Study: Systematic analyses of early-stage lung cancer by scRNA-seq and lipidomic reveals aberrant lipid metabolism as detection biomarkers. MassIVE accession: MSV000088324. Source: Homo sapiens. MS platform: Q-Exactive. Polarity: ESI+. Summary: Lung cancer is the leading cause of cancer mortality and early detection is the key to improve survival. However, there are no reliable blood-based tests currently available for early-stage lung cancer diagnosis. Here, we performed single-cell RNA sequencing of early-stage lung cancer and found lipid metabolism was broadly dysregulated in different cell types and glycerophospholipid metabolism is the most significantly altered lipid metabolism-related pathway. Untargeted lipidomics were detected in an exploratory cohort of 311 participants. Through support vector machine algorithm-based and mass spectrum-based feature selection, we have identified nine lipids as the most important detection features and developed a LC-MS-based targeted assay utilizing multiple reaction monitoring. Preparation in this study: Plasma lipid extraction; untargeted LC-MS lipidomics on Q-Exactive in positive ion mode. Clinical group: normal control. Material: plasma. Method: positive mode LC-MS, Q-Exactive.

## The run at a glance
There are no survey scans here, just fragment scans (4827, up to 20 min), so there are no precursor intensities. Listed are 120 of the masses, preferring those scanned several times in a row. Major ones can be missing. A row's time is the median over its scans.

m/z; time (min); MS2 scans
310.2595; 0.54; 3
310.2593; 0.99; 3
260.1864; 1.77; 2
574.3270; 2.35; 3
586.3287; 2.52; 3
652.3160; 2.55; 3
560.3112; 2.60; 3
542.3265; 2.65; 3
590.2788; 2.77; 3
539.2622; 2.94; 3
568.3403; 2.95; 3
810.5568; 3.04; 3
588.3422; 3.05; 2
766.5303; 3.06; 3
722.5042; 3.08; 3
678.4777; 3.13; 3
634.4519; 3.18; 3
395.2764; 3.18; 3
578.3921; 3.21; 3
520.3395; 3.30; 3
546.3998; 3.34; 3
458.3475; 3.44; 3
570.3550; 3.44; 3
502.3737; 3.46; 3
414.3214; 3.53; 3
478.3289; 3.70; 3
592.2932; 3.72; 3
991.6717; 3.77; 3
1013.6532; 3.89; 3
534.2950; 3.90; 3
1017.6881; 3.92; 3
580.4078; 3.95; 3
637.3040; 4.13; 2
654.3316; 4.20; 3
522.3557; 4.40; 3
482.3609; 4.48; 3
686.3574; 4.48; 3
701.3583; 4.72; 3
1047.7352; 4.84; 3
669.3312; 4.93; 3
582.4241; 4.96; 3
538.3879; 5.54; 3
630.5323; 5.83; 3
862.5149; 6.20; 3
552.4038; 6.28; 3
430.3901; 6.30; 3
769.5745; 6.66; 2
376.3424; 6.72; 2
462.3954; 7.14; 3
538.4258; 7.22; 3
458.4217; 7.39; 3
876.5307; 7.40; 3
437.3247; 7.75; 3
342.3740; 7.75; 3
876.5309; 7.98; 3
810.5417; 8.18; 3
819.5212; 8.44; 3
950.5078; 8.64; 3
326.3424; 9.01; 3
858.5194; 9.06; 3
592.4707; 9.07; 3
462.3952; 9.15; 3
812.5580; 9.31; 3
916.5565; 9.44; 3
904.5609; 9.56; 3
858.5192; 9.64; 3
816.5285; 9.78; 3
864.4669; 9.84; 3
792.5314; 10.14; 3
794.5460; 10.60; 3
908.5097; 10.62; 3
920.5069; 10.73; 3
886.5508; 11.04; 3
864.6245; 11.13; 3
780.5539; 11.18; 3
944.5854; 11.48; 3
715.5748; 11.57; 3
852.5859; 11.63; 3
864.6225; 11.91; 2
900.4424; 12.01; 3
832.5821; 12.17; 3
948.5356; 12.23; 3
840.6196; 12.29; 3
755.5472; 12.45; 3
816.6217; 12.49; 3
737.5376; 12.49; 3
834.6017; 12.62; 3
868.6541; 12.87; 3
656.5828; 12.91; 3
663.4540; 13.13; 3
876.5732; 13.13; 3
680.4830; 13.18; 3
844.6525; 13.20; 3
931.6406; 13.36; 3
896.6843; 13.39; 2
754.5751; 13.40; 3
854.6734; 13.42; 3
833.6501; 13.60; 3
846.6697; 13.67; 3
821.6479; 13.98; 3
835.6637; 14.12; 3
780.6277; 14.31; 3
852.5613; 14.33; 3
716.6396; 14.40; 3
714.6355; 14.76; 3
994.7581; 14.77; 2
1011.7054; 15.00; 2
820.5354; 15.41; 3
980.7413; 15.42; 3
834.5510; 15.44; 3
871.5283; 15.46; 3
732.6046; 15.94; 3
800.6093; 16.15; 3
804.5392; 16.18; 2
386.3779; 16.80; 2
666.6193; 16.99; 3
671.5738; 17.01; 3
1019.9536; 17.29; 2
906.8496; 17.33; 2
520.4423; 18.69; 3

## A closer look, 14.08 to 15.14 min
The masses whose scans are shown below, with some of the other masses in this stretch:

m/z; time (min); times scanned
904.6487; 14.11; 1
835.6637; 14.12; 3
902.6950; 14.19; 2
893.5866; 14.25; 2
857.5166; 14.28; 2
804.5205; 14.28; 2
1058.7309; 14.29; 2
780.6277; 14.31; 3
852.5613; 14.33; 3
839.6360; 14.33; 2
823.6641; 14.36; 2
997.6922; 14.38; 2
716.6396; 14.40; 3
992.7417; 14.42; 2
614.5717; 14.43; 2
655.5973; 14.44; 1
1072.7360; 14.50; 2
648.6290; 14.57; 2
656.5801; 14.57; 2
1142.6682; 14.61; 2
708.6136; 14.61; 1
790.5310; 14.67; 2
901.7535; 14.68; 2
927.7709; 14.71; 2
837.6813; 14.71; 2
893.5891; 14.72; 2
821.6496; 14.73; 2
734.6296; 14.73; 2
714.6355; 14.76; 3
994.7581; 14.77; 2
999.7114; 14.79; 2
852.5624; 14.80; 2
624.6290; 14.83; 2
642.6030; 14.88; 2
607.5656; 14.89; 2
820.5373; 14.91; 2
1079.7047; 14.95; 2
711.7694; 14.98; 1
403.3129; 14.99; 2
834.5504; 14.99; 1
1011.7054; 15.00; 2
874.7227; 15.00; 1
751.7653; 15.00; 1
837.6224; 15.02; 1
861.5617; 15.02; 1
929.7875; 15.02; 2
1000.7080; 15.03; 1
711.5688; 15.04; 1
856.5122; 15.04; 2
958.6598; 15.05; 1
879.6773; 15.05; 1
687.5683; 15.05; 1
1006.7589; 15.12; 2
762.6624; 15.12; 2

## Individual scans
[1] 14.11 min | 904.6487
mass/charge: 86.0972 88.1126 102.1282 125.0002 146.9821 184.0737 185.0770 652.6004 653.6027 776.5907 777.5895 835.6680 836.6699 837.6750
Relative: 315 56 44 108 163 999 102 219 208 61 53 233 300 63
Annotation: Low-mass fragments fit 88.1126 C5H14N+, 86.0972 C5H12N+.

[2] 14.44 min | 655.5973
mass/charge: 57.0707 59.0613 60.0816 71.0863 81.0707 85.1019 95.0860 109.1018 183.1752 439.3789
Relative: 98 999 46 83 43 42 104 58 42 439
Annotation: C39H79N2O5+; most likely C39H75NO5 as [M+NH4]+. No structure assigned.
Peak formulas, by exact mass: 439.3789 C27H51O4+ | 183.1752 C12H23O+ | 109.1018 C8H13+ | 95.0860 C7H11+ | 85.1019 C6H13+ | 81.0707 C6H9+ | 71.0863 C5H11+ | 60.0816 C3H10N+ | 59.0613 C2H7N2+ | 57.0707 C4H9+

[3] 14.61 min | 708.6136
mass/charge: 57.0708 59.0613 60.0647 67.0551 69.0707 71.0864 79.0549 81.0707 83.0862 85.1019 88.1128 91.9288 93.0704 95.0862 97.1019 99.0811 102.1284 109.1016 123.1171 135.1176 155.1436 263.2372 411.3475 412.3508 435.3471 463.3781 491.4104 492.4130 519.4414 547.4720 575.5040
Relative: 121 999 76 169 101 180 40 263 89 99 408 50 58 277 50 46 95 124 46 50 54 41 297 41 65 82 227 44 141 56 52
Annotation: Best ion formula, uncertain: C43H82NO6+.
Peak formulas, by exact mass: 575.5040 C37H67O4+ | 547.4720 C35H63O4+ | 519.4414 C33H59O4+ | 491.4104 C31H55O4+ | 463.3781 C29H51O4+ | 435.3471 C27H47O4+ | 411.3475 C25H47O4+ | 263.2372 C18H31O+ | 155.1436 C10H19O+ | 135.1176 C10H15+ | 123.1171 C9H15+ | 109.1016 C8H13+ | 99.0811 C6H11O+ | 97.1019 C7H13+ | 95.0862 C7H11+ | 93.0704 C7H9+ | 85.1019 C6H13+ | 83.0862 C6H11+ | 81.0707 C6H9+ | 79.0549 C6H7+ | 71.0864 C5H11+ | 69.0707 C5H9+ | 67.0551 C5H7+ | 57.0708 C4H9+

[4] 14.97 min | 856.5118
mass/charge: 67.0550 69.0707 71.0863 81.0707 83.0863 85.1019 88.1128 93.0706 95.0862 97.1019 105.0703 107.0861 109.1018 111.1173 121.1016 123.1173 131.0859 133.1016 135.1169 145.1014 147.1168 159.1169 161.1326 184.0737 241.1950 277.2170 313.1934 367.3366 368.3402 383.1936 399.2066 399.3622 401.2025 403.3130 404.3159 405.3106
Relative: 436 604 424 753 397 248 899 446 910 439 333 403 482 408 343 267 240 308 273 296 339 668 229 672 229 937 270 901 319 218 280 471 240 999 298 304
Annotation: Low-mass fragments fit 133.1016 C10H13+, 131.0859 C10H11+, 123.1173 C9H15+, 121.1016 C9H13+, 111.1173 C8H15+, 109.1018 C8H13+, 107.0861 C8H11+, 105.0703 C8H9+, 97.1019 C7H13+, 95.0862 C7H11+, 93.0706 C7H9+, 88.1128 C5H14N+, 85.1019 C6H13+, 83.0863 C6H11+, 81.0707 C6H9+, 71.0863 C5H11+, 69.0707 C5H9+, 67.0550 C5H7+.

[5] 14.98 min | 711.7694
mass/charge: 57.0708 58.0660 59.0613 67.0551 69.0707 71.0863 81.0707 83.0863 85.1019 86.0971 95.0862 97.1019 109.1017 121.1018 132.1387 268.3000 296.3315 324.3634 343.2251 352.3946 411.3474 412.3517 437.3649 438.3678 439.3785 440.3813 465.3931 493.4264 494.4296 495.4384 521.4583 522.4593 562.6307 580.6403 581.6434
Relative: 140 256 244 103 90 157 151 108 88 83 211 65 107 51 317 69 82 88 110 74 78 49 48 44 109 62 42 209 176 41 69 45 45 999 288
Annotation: Low-mass fragments fit 132.1387 C7H18NO+, 121.1018 C9H13+, 109.1017 C8H13+, 97.1019 C7H13+, 95.0862 C7H11+, 86.0971 C5H12N+, 85.1019 C6H13+, 83.0863 C6H11+, 81.0707 C6H9+, 71.0863 C5H11+, 69.0707 C5H9+, 67.0551 C5H7+, 59.0613 C2H7N2+, 58.0660 C3H8N+, 57.0708 C4H9+.

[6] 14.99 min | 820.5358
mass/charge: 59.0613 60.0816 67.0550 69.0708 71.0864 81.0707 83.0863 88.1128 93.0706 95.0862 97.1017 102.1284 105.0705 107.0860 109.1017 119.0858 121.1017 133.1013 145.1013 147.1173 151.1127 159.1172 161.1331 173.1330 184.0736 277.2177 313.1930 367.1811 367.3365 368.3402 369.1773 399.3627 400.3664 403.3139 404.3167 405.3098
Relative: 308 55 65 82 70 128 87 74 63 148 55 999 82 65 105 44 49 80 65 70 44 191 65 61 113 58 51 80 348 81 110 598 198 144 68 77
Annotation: Low-mass fragments fit 161.1331 C12H17+, 147.1173 C11H15+, 109.1017 C8H13+, 107.0860 C8H11+, 105.0705 C8H9+, 102.1284 C6H16N+, 97.1017 C7H13+, 95.0862 C7H11+, 93.0706 C7H9+, 88.1128 C5H14N+, 83.0863 C6H11+, 81.0707 C6H9+, 71.0864 C5H11+, 69.0708 C5H9+, 67.0550 C5H7+, 60.0816 C3H10N+, 59.0613 C2H7N2+.

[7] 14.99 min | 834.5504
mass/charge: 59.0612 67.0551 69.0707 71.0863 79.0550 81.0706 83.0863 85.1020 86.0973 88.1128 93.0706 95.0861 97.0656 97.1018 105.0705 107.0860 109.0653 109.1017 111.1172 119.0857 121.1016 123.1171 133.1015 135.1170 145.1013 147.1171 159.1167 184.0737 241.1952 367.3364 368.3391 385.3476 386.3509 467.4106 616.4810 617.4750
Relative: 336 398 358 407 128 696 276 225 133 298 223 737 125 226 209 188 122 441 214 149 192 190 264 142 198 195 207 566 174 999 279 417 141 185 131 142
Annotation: Low-mass fragments fit 121.1016 C9H13+, 111.1172 C8H15+, 109.1017 C8H13+, 107.0860 C8H11+, 105.0705 C8H9+, 97.1018 C7H13+, 95.0861 C7H11+, 93.0706 C7H9+, 88.1128 C5H14N+, 86.0973 C5H12N+, 85.1020 C6H13+, 83.0863 C6H11+, 81.0706 C6H9+, 79.0550 C6H7+, 71.0863 C5H11+, 69.0707 C5H9+, 67.0551 C5H7+, 59.0612 C2H7N2+.

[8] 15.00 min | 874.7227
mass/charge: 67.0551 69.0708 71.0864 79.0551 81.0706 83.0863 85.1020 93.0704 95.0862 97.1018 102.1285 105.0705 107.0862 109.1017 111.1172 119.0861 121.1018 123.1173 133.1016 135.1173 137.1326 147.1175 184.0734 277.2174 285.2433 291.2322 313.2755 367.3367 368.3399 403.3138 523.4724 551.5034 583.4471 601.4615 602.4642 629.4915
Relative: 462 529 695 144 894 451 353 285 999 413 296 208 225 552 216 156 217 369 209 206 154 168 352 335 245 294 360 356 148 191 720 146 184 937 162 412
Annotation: Low-mass fragments fit 147.1175 C11H15+, 135.1173 C10H15+, 133.1016 C10H13+, 123.1173 C9H15+, 121.1018 C9H13+, 119.0861 C9H11+, 111.1172 C8H15+, 109.1017 C8H13+, 107.0862 C8H11+, 105.0705 C8H9+, 102.1285 C6H16N+, 97.1018 C7H13+, 95.0862 C7H11+, 93.0704 C7H9+, 85.1020 C6H13+, 83.0863 C6H11+, 81.0706 C6H9+, 79.0551 C6H7+, 71.0864 C5H11+, 69.0708 C5H9+, 67.0551 C5H7+.

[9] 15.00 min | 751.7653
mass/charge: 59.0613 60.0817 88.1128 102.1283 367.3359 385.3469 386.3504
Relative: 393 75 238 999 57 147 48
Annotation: Low-mass fragments fit 102.1283 C6H16N+, 88.1128 C5H14N+, 60.0817 C3H10N+, 59.0613 C2H7N2+. Ranked ion formulas (unconfirmed): C48H99N2O3+, score 0.16.

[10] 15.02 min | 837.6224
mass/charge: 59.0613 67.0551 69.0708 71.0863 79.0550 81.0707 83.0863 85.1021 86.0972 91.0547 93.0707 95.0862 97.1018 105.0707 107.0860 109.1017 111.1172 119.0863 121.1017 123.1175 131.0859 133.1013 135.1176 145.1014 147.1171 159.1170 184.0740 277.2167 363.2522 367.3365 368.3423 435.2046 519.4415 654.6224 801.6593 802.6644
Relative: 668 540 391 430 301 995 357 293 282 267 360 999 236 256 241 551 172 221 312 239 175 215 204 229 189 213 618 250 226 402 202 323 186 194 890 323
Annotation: Low-mass fragments fit 135.1176 C10H15+, 131.0859 C10H11+, 123.1175 C9H15+, 121.1017 C9H13+, 119.0863 C9H11+, 111.1172 C8H15+, 109.1017 C8H13+, 107.0860 C8H11+, 105.0707 C8H9+, 97.1018 C7H13+, 95.0862 C7H11+, 93.0707 C7H9+, 91.0547 C7H7+, 86.0972 C5H12N+, 85.1021 C6H13+, 83.0863 C6H11+, 81.0707 C6H9+, 79.0550 C6H7+, 71.0863 C5H11+, 69.0708 C5H9+, 67.0551 C5H7+, 59.0613 C2H7N2+. Commonly read as 91.0547 (benzyl or tropylium), though other structures fit.

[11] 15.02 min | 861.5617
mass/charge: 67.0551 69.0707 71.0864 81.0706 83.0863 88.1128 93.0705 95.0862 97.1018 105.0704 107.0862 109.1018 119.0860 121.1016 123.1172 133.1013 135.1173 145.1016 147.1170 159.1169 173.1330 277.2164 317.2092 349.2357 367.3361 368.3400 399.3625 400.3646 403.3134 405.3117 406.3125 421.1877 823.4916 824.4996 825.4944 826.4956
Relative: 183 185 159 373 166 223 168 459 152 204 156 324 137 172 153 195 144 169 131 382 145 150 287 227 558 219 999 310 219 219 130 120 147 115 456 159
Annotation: Low-mass fragments fit 145.1016 C11H13+, 135.1173 C10H15+, 123.1172 C9H15+, 121.1016 C9H13+, 119.0860 C9H11+, 109.1018 C8H13+, 107.0862 C8H11+, 105.0704 C8H9+, 97.1018 C7H13+, 95.0862 C7H11+, 93.0705 C7H9+, 88.1128 C5H14N+, 83.0863 C6H11+, 81.0706 C6H9+, 71.0864 C5H11+, 69.0707 C5H9+, 67.0551 C5H7+.

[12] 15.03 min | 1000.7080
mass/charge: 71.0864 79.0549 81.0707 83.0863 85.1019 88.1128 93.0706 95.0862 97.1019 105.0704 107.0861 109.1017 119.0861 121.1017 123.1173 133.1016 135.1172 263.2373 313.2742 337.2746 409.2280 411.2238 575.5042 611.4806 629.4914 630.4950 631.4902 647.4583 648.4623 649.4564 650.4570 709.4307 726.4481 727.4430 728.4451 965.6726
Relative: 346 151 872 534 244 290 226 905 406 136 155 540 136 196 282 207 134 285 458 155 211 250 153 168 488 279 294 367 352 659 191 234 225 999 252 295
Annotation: Mass differences fit H2O + NH3 to 965.6726. Low-mass fragments fit 133.1016 C10H13+, 123.1173 C9H15+, 121.1017 C9H13+, 119.0861 C9H11+, 109.1017 C8H13+, 107.0861 C8H11+, 105.0704 C8H9+, 97.1019 C7H13+, 95.0862 C7H11+, 93.0706 C7H9+, 88.1128 C5H14N+, 85.1019 C6H13+, 83.0863 C6H11+, 81.0707 C6H9+, 79.0549 C6H7+, 71.0864 C5H11+.

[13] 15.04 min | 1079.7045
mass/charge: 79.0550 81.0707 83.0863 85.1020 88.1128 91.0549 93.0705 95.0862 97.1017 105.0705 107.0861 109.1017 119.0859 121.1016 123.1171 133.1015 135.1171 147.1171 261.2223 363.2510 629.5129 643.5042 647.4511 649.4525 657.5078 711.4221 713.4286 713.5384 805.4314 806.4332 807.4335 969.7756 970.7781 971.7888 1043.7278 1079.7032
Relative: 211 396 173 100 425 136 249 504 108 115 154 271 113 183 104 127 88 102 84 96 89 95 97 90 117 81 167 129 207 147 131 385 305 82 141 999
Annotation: Mass differences fit HCl to 1043.7278. Low-mass fragments fit 121.1016 C9H13+, 119.0859 C9H11+, 109.1017 C8H13+, 107.0861 C8H11+, 105.0705 C8H9+, 97.1017 C7H13+, 95.0862 C7H11+, 93.0705 C7H9+, 91.0549 C7H7+, 88.1128 C5H14N+, 85.1020 C6H13+, 83.0863 C6H11+, 81.0707 C6H9+, 79.0550 C6H7+. Commonly read as 91.0549 (benzyl or tropylium), though other structures fit.

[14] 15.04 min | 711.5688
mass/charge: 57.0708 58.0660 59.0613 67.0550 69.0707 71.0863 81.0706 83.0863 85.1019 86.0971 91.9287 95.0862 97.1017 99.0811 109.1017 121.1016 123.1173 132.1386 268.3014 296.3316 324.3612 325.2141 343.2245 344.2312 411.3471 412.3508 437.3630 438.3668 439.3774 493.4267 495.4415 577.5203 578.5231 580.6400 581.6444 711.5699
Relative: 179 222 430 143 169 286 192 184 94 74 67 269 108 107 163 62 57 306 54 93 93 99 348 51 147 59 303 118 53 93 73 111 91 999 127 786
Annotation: Best ion formula, uncertain: C47H76NaO3+.

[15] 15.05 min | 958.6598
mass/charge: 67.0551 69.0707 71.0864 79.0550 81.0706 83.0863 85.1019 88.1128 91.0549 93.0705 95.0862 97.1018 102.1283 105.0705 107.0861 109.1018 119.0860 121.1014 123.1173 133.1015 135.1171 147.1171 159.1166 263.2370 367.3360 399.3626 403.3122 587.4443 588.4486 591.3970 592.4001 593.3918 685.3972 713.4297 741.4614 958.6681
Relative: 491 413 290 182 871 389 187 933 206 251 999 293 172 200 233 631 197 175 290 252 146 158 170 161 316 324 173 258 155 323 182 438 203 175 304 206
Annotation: Low-mass fragments fit 123.1173 C9H15+, 119.0860 C9H11+, 109.1018 C8H13+, 107.0861 C8H11+, 105.0705 C8H9+, 102.1283 C6H16N+, 97.1018 C7H13+, 95.0862 C7H11+, 93.0705 C7H9+, 91.0549 C7H7+, 88.1128 C5H14N+, 85.1019 C6H13+, 83.0863 C6H11+, 81.0706 C6H9+, 79.0550 C6H7+, 71.0864 C5H11+, 69.0707 C5H9+, 67.0551 C5H7+. Commonly read as 91.0549 (benzyl or tropylium), though other structures fit.

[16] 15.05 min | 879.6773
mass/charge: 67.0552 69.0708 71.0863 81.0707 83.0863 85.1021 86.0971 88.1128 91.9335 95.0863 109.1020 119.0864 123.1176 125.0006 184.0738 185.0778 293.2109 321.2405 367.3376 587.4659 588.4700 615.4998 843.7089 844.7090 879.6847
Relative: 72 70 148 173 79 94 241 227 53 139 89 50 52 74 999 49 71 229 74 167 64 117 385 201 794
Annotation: Mass differences fit HCl to 843.7089. Low-mass fragments fit 123.1176 C9H15+, 119.0864 C9H11+, 109.1020 C8H13+, 95.0863 C7H11+, 88.1128 C5H14N+, 86.0971 C5H12N+, 85.1021 C6H13+, 83.0863 C6H11+, 81.0707 C6H9+, 71.0863 C5H11+, 69.0708 C5H9+, 67.0552 C5H7+.

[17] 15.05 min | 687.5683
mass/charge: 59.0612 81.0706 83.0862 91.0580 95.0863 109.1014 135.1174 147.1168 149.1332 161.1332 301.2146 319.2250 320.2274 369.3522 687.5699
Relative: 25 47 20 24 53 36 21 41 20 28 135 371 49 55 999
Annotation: Best ion formula, uncertain: C45H76NaO3+.
Peak formulas, by exact mass: 687.5699 C45H76NaO3+ precursor | 319.2250 C18H32NaO3+ | 301.2146 C18H30NaO2+ | 161.1332 C12H17+ | 149.1332 C11H17+ | 147.1168 C11H15+ | 135.1174 C10H15+ | 109.1014 C8H13+ | 95.0863 C7H11+ | 83.0862 C6H11+ | 81.0706 C6H9+

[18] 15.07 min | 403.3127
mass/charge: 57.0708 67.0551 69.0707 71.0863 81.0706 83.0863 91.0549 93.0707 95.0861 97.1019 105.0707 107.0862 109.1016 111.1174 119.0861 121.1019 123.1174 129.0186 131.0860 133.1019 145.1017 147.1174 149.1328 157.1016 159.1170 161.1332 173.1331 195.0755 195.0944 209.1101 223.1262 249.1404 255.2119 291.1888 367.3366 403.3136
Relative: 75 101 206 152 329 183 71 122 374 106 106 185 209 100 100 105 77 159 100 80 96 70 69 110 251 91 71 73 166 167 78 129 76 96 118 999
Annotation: Mass differences fit HCl to 367.3366. Low-mass fragments fit 161.1332 C12H17+, 147.1174 C11H15+, 145.1017 C11H13+, 133.1019 C10H13+, 131.0860 C10H11+, 123.1174 C9H15+, 121.1019 C9H13+, 119.0861 C9H11+, 111.1174 C8H15+, 109.1016 C8H13+, 107.0862 C8H11+, 105.0707 C8H9+, 97.1019 C7H13+, 95.0861 C7H11+, 93.0707 C7H9+, 91.0549 C7H7+, 83.0863 C6H11+, 81.0706 C6H9+, 71.0863 C5H11+, 69.0707 C5H9+, 67.0551 C5H7+, 57.0708 C4H9+. Commonly read as 91.0549 (benzyl or tropylium), though other structures fit. Ranked ion formulas (unconfirmed): C28H39N2+, score 0.10.

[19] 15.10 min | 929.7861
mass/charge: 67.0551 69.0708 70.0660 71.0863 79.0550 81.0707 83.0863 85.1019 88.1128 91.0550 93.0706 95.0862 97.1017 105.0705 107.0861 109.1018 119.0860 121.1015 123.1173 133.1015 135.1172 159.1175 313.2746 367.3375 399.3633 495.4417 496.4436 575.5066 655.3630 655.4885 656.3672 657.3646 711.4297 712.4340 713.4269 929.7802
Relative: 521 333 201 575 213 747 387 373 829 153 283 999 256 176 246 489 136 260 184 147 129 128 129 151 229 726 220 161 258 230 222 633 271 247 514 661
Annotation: Low-mass fragments fit 159.1175 C12H15+, 135.1172 C10H15+, 123.1173 C9H15+, 121.1015 C9H13+, 119.0860 C9H11+, 109.1018 C8H13+, 107.0861 C8H11+, 105.0705 C8H9+, 97.1017 C7H13+, 95.0862 C7H11+, 93.0706 C7H9+, 91.0550 C7H7+, 88.1128 C5H14N+, 85.1019 C6H13+, 83.0863 C6H11+, 81.0707 C6H9+, 79.0550 C6H7+, 71.0863 C5H11+, 70.0660 C4H8N+, 69.0708 C5H9+, 67.0551 C5H7+. Commonly read as 91.0550 (benzyl or tropylium), 70.0660 (proline immonium), though other structures fit.

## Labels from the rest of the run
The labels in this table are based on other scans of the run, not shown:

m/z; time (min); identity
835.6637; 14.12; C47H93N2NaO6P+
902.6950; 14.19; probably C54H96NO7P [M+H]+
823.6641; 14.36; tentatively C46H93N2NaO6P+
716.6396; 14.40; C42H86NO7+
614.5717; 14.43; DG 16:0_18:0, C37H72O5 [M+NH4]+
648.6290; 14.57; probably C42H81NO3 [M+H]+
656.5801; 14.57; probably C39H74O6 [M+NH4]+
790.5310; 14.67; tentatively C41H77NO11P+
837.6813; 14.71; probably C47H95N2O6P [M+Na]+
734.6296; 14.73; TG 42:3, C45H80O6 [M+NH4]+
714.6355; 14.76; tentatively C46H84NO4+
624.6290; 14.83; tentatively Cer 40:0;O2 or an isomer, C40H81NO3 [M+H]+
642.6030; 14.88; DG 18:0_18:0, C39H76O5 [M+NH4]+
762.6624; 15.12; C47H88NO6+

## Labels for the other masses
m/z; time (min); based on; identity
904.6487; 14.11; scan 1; no label
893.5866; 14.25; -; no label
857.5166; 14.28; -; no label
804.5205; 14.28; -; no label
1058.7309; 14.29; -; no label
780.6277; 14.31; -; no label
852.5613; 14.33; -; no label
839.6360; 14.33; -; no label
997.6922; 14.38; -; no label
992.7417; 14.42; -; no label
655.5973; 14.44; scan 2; probably C39H75NO5 [M+NH4]+
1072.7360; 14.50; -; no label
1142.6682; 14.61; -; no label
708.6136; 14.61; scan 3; tentatively C43H82NO6+
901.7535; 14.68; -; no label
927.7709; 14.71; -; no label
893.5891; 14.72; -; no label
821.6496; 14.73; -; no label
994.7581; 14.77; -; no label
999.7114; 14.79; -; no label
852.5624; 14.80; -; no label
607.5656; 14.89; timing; probably [M+H-H2O]+ of the molecule that gives 642.6030 (DG 18:0_18:0)
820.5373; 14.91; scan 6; no label
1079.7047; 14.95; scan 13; no label
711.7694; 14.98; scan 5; no label
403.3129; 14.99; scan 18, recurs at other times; no label (perhaps background, or a peak's tail)
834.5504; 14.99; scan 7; no label
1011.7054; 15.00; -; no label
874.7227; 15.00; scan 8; no label
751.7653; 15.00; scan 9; no label
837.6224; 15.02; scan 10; no label
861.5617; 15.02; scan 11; no label
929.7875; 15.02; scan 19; no label
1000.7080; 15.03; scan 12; no label
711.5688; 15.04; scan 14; tentatively C47H76NaO3+
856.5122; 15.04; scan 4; no label
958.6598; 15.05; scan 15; no label
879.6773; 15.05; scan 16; no label
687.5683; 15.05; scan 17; tentatively C45H76NaO3+
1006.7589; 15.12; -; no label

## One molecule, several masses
- At 14.88 min, 2 masses probably come from one molecule, DG 18:0_18:0 (C39H76O5): 642.6030 [M+NH4]+ and 607.5656 [M+H-H2O]+.